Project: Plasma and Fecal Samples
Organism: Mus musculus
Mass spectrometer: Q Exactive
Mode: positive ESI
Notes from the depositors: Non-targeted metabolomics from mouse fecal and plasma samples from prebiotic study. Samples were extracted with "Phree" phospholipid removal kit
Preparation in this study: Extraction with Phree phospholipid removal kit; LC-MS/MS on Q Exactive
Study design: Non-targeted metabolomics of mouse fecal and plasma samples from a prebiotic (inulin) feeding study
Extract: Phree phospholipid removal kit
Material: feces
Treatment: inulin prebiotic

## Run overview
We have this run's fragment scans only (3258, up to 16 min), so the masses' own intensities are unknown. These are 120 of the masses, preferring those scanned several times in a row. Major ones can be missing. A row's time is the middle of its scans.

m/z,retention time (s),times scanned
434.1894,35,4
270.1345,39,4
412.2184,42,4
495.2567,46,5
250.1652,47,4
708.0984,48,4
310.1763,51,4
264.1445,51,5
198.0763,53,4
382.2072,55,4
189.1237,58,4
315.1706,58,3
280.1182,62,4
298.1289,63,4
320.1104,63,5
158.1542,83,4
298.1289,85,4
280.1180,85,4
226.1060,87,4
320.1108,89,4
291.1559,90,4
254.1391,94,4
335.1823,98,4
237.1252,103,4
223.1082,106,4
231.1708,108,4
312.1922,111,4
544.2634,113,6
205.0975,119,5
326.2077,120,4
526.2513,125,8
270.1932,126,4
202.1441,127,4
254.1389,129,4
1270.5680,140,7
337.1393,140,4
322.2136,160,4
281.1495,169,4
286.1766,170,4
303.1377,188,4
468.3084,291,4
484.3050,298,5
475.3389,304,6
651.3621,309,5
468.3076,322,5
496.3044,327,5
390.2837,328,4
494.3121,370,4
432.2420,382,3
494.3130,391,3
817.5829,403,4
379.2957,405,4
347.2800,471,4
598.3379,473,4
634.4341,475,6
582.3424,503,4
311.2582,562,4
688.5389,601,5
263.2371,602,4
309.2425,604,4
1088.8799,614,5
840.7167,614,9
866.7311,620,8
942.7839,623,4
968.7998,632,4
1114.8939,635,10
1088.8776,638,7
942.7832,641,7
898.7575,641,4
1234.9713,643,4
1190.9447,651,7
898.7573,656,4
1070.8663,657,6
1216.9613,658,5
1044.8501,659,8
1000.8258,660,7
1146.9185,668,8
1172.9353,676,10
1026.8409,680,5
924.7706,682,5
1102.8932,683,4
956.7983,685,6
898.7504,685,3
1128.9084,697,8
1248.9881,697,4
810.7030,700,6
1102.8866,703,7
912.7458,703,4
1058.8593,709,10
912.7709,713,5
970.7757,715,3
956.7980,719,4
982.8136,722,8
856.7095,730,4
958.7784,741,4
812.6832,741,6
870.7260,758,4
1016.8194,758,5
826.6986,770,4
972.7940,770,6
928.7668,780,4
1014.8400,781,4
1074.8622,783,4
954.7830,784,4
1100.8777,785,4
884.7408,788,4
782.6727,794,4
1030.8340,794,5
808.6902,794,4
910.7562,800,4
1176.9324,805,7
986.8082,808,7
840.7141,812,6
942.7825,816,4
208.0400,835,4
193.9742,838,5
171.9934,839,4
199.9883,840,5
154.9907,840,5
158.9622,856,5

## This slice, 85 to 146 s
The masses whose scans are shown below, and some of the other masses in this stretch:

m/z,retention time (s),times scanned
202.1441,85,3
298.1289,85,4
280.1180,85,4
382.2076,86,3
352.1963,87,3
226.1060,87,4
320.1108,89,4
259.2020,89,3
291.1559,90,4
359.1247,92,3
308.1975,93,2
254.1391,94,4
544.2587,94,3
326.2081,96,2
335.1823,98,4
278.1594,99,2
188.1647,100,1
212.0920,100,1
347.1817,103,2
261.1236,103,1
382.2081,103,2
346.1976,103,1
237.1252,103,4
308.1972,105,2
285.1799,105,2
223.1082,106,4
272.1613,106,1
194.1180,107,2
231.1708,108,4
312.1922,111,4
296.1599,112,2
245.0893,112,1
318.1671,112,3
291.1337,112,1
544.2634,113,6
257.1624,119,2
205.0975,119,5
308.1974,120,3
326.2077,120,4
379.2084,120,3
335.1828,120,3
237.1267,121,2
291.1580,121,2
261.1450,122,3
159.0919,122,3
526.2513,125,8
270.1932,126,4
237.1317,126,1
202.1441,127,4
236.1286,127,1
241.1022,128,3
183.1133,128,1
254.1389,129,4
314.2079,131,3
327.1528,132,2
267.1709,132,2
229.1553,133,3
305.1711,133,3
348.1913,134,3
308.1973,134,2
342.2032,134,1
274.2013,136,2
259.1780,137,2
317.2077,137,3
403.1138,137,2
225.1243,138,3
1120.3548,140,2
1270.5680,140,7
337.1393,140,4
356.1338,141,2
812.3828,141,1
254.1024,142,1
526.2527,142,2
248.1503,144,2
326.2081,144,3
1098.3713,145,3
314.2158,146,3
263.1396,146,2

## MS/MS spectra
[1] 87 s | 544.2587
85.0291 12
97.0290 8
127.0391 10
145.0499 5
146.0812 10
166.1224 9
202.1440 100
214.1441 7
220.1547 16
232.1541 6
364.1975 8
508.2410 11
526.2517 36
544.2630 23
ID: C22H42NO14+; most likely C22H41NO14 as [M+H]+. No structure assigned. (p = 0.75).
Annotated peaks:
544.2630 C22H42NO14+ (precursor)
526.2517 C22H40NO13+ (loss of H2O)
508.2410 C22H38NO12+ (loss of 2 H2O)
364.1975 C16H30NO8+ (loss of C6H12O6)
232.1541 C11H22NO4+
220.1547 C10H22NO4+
214.1441 C11H20NO3+
202.1440 C10H20NO3+
166.1224 C10H16NO+
146.0812 C6H12NO3+
145.0499 C6H9O4+
127.0391 C6H7O3+
97.0290 C5H5O2+
85.0291 C4H5O2+

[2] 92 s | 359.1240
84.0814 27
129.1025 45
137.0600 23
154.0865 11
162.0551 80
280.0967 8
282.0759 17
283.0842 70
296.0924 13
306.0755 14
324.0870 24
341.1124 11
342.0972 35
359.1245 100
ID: Tentative composition C18H19N2O6+. (p = 0.78).
Annotated peaks:
359.1245 C18H19N2O6+ (precursor)
342.0972 C18H16NO6+ (loss of NH3)
324.0870 C18H14NO5+ (loss of H2O + NH3)
306.0755 C18H12NO4+ (loss of 2 H2O + NH3)
296.0924 C17H14NO4+ (loss of CH5NO2)
283.0842 C16H13NO4+•
282.0759 C16H12NO4+ (loss of C2H7NO2)
280.0967 C17H14NO3+ (loss of CH5NO3)
162.0551 C9H8NO2+ (loss of C9H11NO4)
154.0865 C8H12NO2+
137.0600 C8H9O2+
129.1025 C6H13N2O+
84.0814 C5H10N+

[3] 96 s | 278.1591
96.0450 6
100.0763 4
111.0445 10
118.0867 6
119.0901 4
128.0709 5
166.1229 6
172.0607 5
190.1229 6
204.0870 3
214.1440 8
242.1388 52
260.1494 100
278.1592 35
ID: Tentative composition C12H24NO6+. (p = 0.83).
Annotated peaks:
278.1592 C12H24NO6+ (precursor)
260.1494 C12H22NO5+ (loss of H2O)
242.1388 C12H20NO4+ (loss of 2 H2O)
214.1440 C11H20NO3+ (loss of CH2O2 + H2O)
166.1229 C10H16NO+
128.0709 C6H10NO2+ (loss of C6H14O4)
118.0867 C5H12NO2+ (loss of C7H12O4)
111.0445 C6H7O2+
100.0763 C5H10NO+ (loss of C7H14O5)
96.0450 C5H6NO+

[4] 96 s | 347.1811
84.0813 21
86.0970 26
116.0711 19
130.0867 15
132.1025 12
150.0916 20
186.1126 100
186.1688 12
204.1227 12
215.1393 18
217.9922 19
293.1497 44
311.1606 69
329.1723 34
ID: C15H27N2O7+; most likely C15H26N2O7 as [M+H]+. No structure assigned. (p = 0.73).
Annotated peaks:
329.1723 C15H25N2O6+ (loss of H2O)
311.1606 C15H23N2O5+ (loss of 2 H2O)
293.1497 C15H21N2O4+ (loss of 3 H2O)
215.1393 C10H19N2O3+ (loss of C5H8O4)
204.1227 C9H18NO4+ (loss of C6H9NO3)
186.1126 C9H16NO3+ (loss of C6H11NO4)
150.0916 C9H12NO+ (loss of C6H15NO6)
132.1025 C6H14NO2+
130.0867 C6H12NO2+
116.0711 C5H10NO2+
86.0970 C5H12N+
84.0813 C5H10N+

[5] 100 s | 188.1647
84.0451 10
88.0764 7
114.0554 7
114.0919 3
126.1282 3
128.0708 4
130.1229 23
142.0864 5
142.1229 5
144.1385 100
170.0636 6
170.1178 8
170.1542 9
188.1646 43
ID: The ion is C10H22NO2+. (p = 1.00).
Annotated peaks:
188.1646 C10H22NO2+ (precursor)
170.1542 C10H20NO+ (loss of H2O)
144.1385 C8H18NO+ (loss of C2H4O)
142.1229 C8H16NO+ (loss of C2H6O)
130.1229 C7H16NO+ (loss of C3H6O)
88.0764 C4H10NO+ (loss of C6H12O)
84.0451 C4H6NO+

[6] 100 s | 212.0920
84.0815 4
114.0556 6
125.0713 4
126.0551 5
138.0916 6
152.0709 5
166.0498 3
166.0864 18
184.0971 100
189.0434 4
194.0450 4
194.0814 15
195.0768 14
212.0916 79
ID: The ion is C10H14NO4+. (p = 1.00).
Annotated peaks:
212.0916 C10H14NO4+ (precursor)
194.0814 C10H12NO3+ (loss of H2O)
184.0971 C9H14NO3+ (loss of CO)
166.0864 C9H12NO2+ (loss of CH2O2)
152.0709 C8H10NO2+ (loss of C2H4O2)
138.0916 C8H12NO+ (loss of C2H2O3)
126.0551 C6H8NO2+ (loss of C4H6O2)
114.0556 C5H8NO2+ (loss of C5H6O2)
84.0815 C5H10N+ (loss of C5H4O4)

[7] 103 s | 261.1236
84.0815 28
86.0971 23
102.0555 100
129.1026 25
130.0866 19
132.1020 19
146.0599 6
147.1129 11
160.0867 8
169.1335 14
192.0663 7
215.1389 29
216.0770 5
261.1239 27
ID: The ion is C14H17N2O3+. (p = 0.99).
Annotated peaks:
261.1239 C14H17N2O3+ (precursor)
192.0663 C10H10NO3+ (loss of C4H7N)
146.0599 C9H8NO+ (loss of C5H9NO2)
130.0866 C6H12NO2+ (loss of C8H5NO)
129.1026 C6H13N2O+ (loss of C8H4O2)
102.0555 C4H8NO2+ (loss of C10H9NO)
86.0971 C5H12N+ (loss of C9H5NO3)
84.0815 C5H10N+ (loss of C9H7NO3)

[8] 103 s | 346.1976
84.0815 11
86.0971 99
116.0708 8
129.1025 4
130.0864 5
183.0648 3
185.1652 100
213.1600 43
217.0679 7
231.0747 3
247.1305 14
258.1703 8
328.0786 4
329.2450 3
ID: C15H28N3O6+; most likely C15H27N3O6 as [M+H]+. No structure assigned. (p = 0.96). Likely class: Polypeptides.
Annotated peaks:
258.1703 C13H24NO4+ (loss of C2H4N2O2)
247.1305 C10H19N2O5+ (loss of C5H9NO)
213.1600 C11H21N2O2+ (loss of C4H7NO4)
185.1652 C10H21N2O+ (loss of C5H7NO5)
130.0864 C6H12NO2+
116.0708 C5H10NO2+
86.0971 C5H12N+
84.0815 C5H10N+

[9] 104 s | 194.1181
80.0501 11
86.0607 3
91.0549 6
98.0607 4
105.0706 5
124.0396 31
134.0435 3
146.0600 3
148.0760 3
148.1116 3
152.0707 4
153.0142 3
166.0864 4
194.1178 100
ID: C11H16NO2+; most likely C11H15NO2 as [M+H]+. No structure assigned. (p = 0.84).
Annotated peaks:
194.1178 C11H16NO2+ (precursor)
166.0864 C9H12NO2+ (loss of C2H4)
152.0707 C8H10NO2+ (loss of C3H6)
148.1116 C10H14N+ (loss of CH2O2)
148.0760 C9H10NO+ (loss of C2H6O)
146.0600 C9H8NO+
124.0396 C6H6NO2+ (loss of C5H10)
105.0706 C8H9+ (loss of C3H7NO2)
98.0607 C5H8NO+ (loss of C6H8O)
91.0549 C7H7+ (loss of C4H9NO2)
86.0607 C4H8NO+ (loss of C7H8O)
80.0501 C5H6N+ (loss of C6H10O2)

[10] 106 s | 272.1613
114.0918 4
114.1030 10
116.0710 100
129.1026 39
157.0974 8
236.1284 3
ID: Tentative composition C12H22N3O4+. (p = 0.79).
Annotated peaks:
157.0974 C7H13N2O2+ (loss of C5H9NO2)
129.1026 C6H13N2O+ (loss of C6H9NO3)
116.0710 C5H10NO2+ (loss of C7H12N2O2)
114.1030 C5H12N3+ (loss of C7H10O4)

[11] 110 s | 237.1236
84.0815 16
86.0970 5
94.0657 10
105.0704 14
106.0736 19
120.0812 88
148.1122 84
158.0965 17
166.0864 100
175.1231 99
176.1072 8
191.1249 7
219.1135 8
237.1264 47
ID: C12H17N2O3+; most likely C12H16N2O3 as [M+H]+. No structure assigned. (p = 0.85).
Candidates for C12H16N2O3 [M+H]+, with the chance of each:
Ala-phe, CC(N)C(=O)NC(Cc1ccccc1)C(=O)O (0.18)
something else (0.82)
Annotated peaks:
237.1264 C12H17N2O3+ (precursor)
219.1135 C12H15N2O2+ (loss of H2O)
176.1072 C11H14NO+ (loss of CH3NO2)
175.1231 C11H15N2+ (loss of CH2O3)
166.0864 C9H12NO2+ (loss of C3H5NO)
158.0965 C11H12N+ (loss of CH5NO3)
148.1122 C10H14N+ (loss of C2H3NO3)
120.0812 C8H10N+ (loss of C4H7NO3)
105.0704 C8H9+ (loss of C4H8N2O3)
94.0657 C6H8N+ (loss of C6H9NO3)
86.0970 C5H12N+ (loss of C7H5NO3)
84.0815 C5H10N+ (loss of C7H7NO3)

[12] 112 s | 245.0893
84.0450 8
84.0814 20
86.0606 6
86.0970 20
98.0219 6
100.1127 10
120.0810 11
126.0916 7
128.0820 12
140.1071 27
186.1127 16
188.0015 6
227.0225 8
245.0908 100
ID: C11H14N2NaO3+; most likely C11H14N2O3 as [M+Na]+. No structure assigned. (p = 0.96).
Candidates for C11H14N2O3 [M+Na]+, with the chance of each:
Glycyl-phenylalanine, NCC(=O)NC(Cc1ccccc1)C(=O)O (0.19)
something else (0.81)
Annotated peaks:
245.0908 C11H14N2NaO3+ (precursor)
140.1071 C8H14NO+ (loss of C3NNaO2)
126.0916 C7H12NO+ (loss of C4H2NNaO2)
120.0810 C8H10N+ (loss of C3H4NNaO3)
98.0219 C2H5NNaO2+ (loss of C9H9NO)
86.0970 C5H12N+ (loss of C6H2NNaO3)
86.0606 C4H8NO+ (loss of C7H6NNaO2)
84.0814 C5H10N+ (loss of C6H4NNaO3)
84.0450 C4H6NO+ (loss of C7H8NNaO2)

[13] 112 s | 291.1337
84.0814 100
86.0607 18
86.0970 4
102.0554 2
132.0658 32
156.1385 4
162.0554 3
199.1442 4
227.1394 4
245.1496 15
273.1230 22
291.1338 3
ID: The ion is C15H19N2O4+. (p = 0.98).
Annotated peaks:
291.1338 C15H19N2O4+ (precursor)
273.1230 C15H17N2O3+ (loss of H2O)
132.0658 C5H10NO3+ (loss of C10H9NO)
86.0607 C4H8NO+
84.0814 C5H10N+

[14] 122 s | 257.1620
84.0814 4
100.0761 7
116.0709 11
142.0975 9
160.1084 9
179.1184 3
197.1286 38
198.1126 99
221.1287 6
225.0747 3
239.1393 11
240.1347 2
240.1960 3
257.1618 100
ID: C11H21N4O3+; most likely C11H20N4O3 as [M+H]+. No structure assigned. (p = 0.94). Likely class: Carboxylic acids and derivatives.
Candidates for C11H20N4O3 [M+H]+, with the chance of each:
N=C(N)NCCCCC(=O)N1CCCC1C(=O)O (in silico) (0.20)
something else (0.80)
Annotated peaks:
257.1618 C11H21N4O3+ (precursor)
198.1126 C10H16NO3+ (loss of CH5N3)
197.1286 C10H17N2O2+ (loss of CH4N2O)
160.1084 C6H14N3O2+ (loss of C5H7NO)
142.0975 C6H12N3O+ (loss of C5H9NO2)
116.0709 C5H10NO2+ (loss of C6H11N3O)
100.0761 C5H10NO+ (loss of C6H11N3O2)
84.0814 C5H10N+ (loss of C6H11N3O3)

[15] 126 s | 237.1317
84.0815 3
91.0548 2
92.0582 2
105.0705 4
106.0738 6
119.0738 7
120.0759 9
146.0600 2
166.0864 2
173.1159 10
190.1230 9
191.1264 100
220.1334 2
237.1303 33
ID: The ion is C13H18NO3+. The selected precursor is its M+1 isotope peak.

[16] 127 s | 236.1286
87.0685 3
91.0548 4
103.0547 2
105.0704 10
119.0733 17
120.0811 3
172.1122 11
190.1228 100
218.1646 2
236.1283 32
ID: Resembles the [M+H]+ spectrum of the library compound (CC(O)CNC(Cc1ccccc1)C(=O)O, m/z 224.1281); the precursor differs by +C. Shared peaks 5, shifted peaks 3. Formula C13H17NO3, [M+H]+. The formula is firmer than the structure.
Annotated peaks:
236.1283 C13H18NO3+ (precursor)
190.1228 C12H16NO+ (loss of CH2O2)
172.1122 C12H14N+ (loss of CH2O2 + H2O)
120.0811 C8H10N+ (loss of C5H8O3)
105.0704 C8H9+ (loss of C5H9NO3)
103.0547 C8H7+ (loss of C5H11NO3)
91.0548 C7H7+ (loss of C6H11NO3)

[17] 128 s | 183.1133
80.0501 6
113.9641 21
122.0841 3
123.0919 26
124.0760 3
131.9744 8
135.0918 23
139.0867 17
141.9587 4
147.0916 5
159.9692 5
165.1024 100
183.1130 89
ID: The ion is C9H15N2O2+. (p = 0.99).
Annotated peaks:
183.1130 C9H15N2O2+ (precursor)
165.1024 C9H13N2O+ (loss of H2O)
147.0916 C9H11N2+ (loss of 2 H2O)
139.0867 C7H11N2O+ (loss of C2H4O)
135.0918 C8H11N2+ (loss of CH4O2)
123.0919 C7H11N2+ (loss of C2H4O2)
80.0501 C5H6N+ (loss of C4H9NO2)

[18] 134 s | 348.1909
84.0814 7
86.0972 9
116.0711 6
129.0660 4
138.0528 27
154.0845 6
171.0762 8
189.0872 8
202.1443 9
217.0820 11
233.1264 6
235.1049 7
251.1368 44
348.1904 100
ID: Tentative composition C16H27N3NaO4+. This scan alone may not settle the call. (p = 0.63).
Annotated peaks:
348.1904 C16H27N3NaO4+ (precursor)
251.1368 C11H20N2NaO3+ (loss of C5H7NO)
235.1049 C10H16N2NaO3+ (loss of C6H11NO)
233.1264 C11H18N2NaO2+ (loss of C5H9NO2)
217.0820 C9H12N3NaO2+•
202.1443 C10H20NO3+ (loss of C6H7N2NaO)
189.0872 C7H13N2O4+ (loss of C9H14NNa)
171.0762 C7H11N2O3+ (loss of C9H16NNaO)
154.0845 C6H13NNaO2+ (loss of C10H14N2O2)
138.0528 C5H9NNaO2+
129.0660 C5H9N2O2+
116.0711 C5H10NO2+
86.0972 C5H12N+
84.0814 C5H10N+

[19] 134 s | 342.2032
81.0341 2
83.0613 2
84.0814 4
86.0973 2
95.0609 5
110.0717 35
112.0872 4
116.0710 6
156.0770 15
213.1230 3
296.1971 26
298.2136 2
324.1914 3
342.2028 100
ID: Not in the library, but it fragments like a known compound (CCCCCCCCC(=O)NC(Cc1c[nH]cn1)C(=O)O) offset by +46.0055 = +CH2O2. (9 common, 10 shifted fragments) That gives C16H27N3O5 ([M+H]+). Treat the relationship as a lead only.
Annotated peaks:
342.2028 C16H28N3O5+ (precursor)
298.2136 C15H28N3O3+ (loss of CO2)
296.1971 C15H26N3O3+ (loss of CH2O2)
156.0770 C6H10N3O2+ (loss of C10H18O3)
116.0710 C5H10NO2+
112.0872 C5H10N3+
110.0717 C5H8N3+
95.0609 C5H7N2+
86.0973 C5H12N+
84.0814 C5H10N+
83.0613 C4H7N2+

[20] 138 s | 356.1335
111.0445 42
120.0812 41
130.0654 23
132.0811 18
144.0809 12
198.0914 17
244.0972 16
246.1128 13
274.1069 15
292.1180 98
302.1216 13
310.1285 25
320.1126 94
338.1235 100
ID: C16H22NO8+; most likely C16H21NO8 as [M+H]+. No structure assigned. (p = 0.99). Likely class: Carboxylic acids and derivatives.
Candidates for C16H21NO8 [M+H]+, with the chance of each:
COC1C(C(=O)NC(Cc2ccccc2)C(=O)O)OC(O)C(O)C1O (in silico) (0.10)
COC1C(O)OC(C(=O)NC(Cc2ccccc2)C(=O)O)C(O)C1O (in silico) (0.03)
something else (0.87)
Annotated peaks:
338.1235 C16H20NO7+ (loss of H2O)
320.1126 C16H18NO6+ (loss of 2 H2O)
310.1285 C15H20NO6+ (loss of CH2O2)
292.1180 C15H18NO5+ (loss of CH2O2 + H2O)
274.1069 C15H16NO4+
246.1128 C14H16NO3+ (loss of C2H6O5)
244.0972 C14H14NO3+
198.0914 C13H12NO+
144.0809 C10H10N+
132.0811 C9H10N+
130.0654 C9H8N+
120.0812 C8H10N+
111.0445 C6H7O2+

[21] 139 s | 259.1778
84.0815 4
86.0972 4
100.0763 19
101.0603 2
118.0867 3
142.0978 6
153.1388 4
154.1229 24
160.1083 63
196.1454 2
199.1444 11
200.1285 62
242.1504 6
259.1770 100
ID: C11H23N4O3+; most likely C11H22N4O3 as [M+H]+. No structure assigned. (p = 0.95).
Candidates for C11H22N4O3 [M+H]+, with the chance of each:
CC(C)C(NC(=O)CCCCNC(=N)N)C(=O)O (in silico) (0.19)
something else (0.81)
Annotated peaks:
259.1770 C11H23N4O3+ (precursor)
242.1504 C11H20N3O3+ (loss of NH3)
200.1285 C10H18NO3+ (loss of CH5N3)
199.1444 C10H19N2O2+ (loss of CH4N2O)
160.1083 C6H14N3O2+ (loss of C5H9NO)
154.1229 C9H16NO+ (loss of C2H7N3O2)
153.1388 C9H17N2+ (loss of C2H6N2O3)
142.0978 C6H12N3O+ (loss of C5H11NO2)
118.0867 C5H12NO2+ (loss of C6H11N3O)
100.0763 C5H10NO+ (loss of C6H13N3O2)
86.0972 C5H12N+ (loss of C6H11N3O3)
84.0815 C5H10N+ (loss of C6H13N3O3)

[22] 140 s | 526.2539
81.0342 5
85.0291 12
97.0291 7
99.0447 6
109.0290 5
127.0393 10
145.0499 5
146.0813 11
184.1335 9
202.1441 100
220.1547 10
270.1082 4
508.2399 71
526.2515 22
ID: By mass alone: 146.0813 C6H12NO3+, 127.0393 C6H7O3+, 99.0447 C5H7O2+, 97.0291 C5H5O2+, 85.0291 C4H5O2+. No confident formula. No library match.

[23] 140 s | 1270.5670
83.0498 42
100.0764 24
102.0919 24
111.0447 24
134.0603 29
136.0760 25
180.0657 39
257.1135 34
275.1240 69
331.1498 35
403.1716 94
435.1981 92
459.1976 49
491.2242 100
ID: By mass alone: 136.0760 C8H10NO+, 111.0447 C6H7O2+, 102.0919 C5H12NO+, 100.0764 C5H10NO+, 83.0498 C5H7O+. Commonly read as 136.0760 (tyrosine immonium), though other structures fit. No confident formula. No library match.

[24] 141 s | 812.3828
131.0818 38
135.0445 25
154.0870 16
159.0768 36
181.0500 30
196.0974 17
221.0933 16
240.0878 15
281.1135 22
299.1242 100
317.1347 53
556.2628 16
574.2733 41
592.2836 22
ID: By mass alone: 159.0768 C6H11N2O3+, 154.0870 C8H12NO2+, 131.0818 C5H11N2O2+. No confident formula. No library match.

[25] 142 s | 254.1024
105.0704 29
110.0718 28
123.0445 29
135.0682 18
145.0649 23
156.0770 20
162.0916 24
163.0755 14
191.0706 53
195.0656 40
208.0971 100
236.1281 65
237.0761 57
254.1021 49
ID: C12H16NO5+; most likely C12H15NO5 as [M+H]+. No structure assigned. (p = 0.99). Likely class: Carboxylic acids and derivatives.
Annotated peaks:
254.1021 C12H16NO5+ (precursor)
237.0761 C12H13O5+ (loss of NH3)
208.0971 C11H14NO3+ (loss of CH2O2)
195.0656 C10H11O4+ (loss of C2H5NO)
191.0706 C11H11O3+ (loss of CH5NO2)
163.0755 C10H11O2+ (loss of C2H5NO3)
162.0916 C10H12NO+ (loss of C2H4O4)
145.0649 C10H9O+ (loss of C2H7NO4)
135.0682 C8H9NO+•
123.0445 C7H7O2+ (loss of C5H9NO3)
105.0704 C8H9+ (loss of C4H7NO5)

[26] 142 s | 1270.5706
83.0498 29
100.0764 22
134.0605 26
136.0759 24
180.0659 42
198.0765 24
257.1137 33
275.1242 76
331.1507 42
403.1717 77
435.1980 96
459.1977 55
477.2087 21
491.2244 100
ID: By mass alone: 136.0759 C8H10NO+, 100.0764 C5H10NO+, 83.0498 C5H7O+. Commonly read as 136.0759 (tyrosine immonium), though other structures fit. No confident formula. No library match.

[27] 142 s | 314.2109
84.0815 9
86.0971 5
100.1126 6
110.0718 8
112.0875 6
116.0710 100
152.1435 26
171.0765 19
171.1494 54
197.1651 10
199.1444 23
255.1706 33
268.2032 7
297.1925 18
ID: By mass alone: 152.1435 C10H18N+, 116.0710 C5H10NO2+, 100.1126 C6H14N+, 86.0971 C5H12N+, 84.0815 C5H10N+. No confident formula. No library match.

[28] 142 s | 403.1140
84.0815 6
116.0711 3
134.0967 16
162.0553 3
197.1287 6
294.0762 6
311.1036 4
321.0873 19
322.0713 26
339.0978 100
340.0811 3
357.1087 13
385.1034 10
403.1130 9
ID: Tentative composition C19H19N2O8+. This scan alone may not settle the call. (p = 0.75).
Annotated peaks:
403.1130 C19H19N2O8+ (precursor)
385.1034 C19H17N2O7+ (loss of H2O)
357.1087 C18H17N2O6+ (loss of CH2O2)
339.0978 C18H15N2O5+ (loss of CH2O2 + H2O)
322.0713 C18H12NO5+
321.0873 C18H13N2O4+
311.1036 C17H15N2O4+ (loss of C2H4O4)
294.0762 C17H12NO4+ (loss of C2H7NO4)
134.0967 C9H12N+
84.0815 C5H10N+

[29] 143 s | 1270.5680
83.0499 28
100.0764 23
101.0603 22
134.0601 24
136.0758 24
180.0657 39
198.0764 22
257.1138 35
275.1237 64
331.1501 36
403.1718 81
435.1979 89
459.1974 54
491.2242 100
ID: By mass alone: 136.0758 C8H10NO+, 101.0603 C5H9O2+, 100.0764 C5H10NO+, 83.0499 C5H7O+. Commonly read as 136.0758 (tyrosine immonium), though other structures fit. No confident formula. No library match.

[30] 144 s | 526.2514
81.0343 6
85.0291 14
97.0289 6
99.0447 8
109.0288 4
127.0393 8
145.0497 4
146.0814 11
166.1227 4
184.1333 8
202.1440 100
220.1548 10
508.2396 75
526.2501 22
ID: Tentative formulas, best first: C22H40NO13+, score 0.81. The first would be C22H39NO13 as [M+H]+. If C22H40NO13+: assigned product ions: 508.2396 C22H38NO12+, 220.1548 C10H22NO4+, 202.1440 C10H20NO3+, 184.1333 C10H18NO2+, 146.0814 C6H12NO3+, 145.0497 C6H9O4+, 127.0393 C6H7O3+, 99.0447 C5H7O2+, 97.0289 C5H5O2+, 85.0291 C4H5O2+, 81.0343 C5H5O+. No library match.

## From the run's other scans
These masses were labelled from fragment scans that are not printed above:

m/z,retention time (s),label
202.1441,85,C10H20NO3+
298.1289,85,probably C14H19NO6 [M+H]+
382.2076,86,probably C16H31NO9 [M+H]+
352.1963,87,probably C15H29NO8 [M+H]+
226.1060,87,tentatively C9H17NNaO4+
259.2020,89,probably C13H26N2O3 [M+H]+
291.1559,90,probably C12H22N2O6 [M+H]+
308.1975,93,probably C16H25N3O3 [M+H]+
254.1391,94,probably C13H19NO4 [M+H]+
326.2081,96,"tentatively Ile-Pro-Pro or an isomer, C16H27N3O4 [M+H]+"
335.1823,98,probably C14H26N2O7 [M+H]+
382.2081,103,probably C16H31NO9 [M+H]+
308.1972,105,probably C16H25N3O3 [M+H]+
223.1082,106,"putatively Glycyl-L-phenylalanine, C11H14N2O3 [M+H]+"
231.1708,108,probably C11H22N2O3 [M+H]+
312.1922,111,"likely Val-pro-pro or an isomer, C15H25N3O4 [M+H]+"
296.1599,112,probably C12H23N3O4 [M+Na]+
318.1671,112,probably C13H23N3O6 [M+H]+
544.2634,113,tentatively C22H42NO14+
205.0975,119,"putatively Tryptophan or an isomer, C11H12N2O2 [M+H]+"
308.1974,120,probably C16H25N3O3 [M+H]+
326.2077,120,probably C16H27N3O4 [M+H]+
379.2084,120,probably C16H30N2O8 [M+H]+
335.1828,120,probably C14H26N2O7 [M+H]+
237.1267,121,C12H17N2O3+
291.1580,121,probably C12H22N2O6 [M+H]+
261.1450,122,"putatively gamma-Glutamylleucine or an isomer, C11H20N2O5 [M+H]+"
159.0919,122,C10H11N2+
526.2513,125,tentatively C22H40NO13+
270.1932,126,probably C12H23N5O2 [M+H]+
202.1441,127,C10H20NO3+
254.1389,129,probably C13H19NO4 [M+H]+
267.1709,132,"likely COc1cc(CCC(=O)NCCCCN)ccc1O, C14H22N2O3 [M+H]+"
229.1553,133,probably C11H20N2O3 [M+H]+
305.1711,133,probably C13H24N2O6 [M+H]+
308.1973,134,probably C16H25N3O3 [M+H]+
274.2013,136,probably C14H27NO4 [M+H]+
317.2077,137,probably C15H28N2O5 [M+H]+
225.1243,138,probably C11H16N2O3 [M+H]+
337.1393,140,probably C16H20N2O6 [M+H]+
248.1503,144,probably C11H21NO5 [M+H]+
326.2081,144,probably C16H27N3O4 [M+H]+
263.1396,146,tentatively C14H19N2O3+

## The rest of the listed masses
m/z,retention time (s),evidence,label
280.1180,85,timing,probably [M+H-H2O]+ of the molecule that gives 298.1289 (C14H19NO6)
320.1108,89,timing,probably [M+Na]+ of the molecule that gives 298.1289 (C14H19NO6)
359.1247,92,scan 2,tentatively C18H19N2O6+
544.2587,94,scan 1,probably C22H41NO14 [M+H]+
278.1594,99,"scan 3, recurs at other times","tentatively C12H24NO6+ (perhaps background, or a peak's tail)"
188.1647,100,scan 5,C10H22NO2+
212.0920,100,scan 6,C10H14NO4+
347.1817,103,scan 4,probably C15H26N2O7 [M+H]+
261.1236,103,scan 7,C14H17N2O3+
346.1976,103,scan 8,probably C15H27N3O6 [M+H]+
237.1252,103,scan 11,probably C12H16N2O3 [M+H]+
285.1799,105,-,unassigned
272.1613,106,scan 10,tentatively C12H22N3O4+
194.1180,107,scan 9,probably C11H15NO2 [M+H]+
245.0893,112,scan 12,probably C11H14N2O3 [M+Na]+
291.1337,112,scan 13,C15H19N2O4+
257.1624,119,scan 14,probably C11H20N4O3 [M+H]+
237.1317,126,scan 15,perhaps an isotope peak of C13H18NO3+
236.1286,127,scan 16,probably C13H17NO3 [M+H]+
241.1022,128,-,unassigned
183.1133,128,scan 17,C9H15N2O2+
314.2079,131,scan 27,unassigned
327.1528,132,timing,probably [M+Na]+ of the molecule that gives 305.1711 (C13H24N2O6)
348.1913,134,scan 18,tentatively C16H27N3NaO4+
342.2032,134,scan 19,probably C16H27N3O5 [M+H]+
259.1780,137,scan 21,probably C11H22N4O3 [M+H]+
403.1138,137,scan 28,tentatively C19H19N2O8+
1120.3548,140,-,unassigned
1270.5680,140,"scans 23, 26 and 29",unassigned
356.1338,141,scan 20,probably C16H21NO8 [M+H]+
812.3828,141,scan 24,unassigned
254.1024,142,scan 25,probably C12H15NO5 [M+H]+
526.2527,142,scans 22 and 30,unassigned
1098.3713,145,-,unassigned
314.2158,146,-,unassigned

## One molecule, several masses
- At 85 s, 3 masses probably come from one molecule, C14H19NO6: 298.1289 [M+H]+, 320.1108 [M+Na]+ and 280.1180 [M+H-H2O]+.
- At 133 s, 2 masses probably come from one molecule, C13H24N2O6: 305.1711 [M+H]+ and 327.1528 [M+Na]+.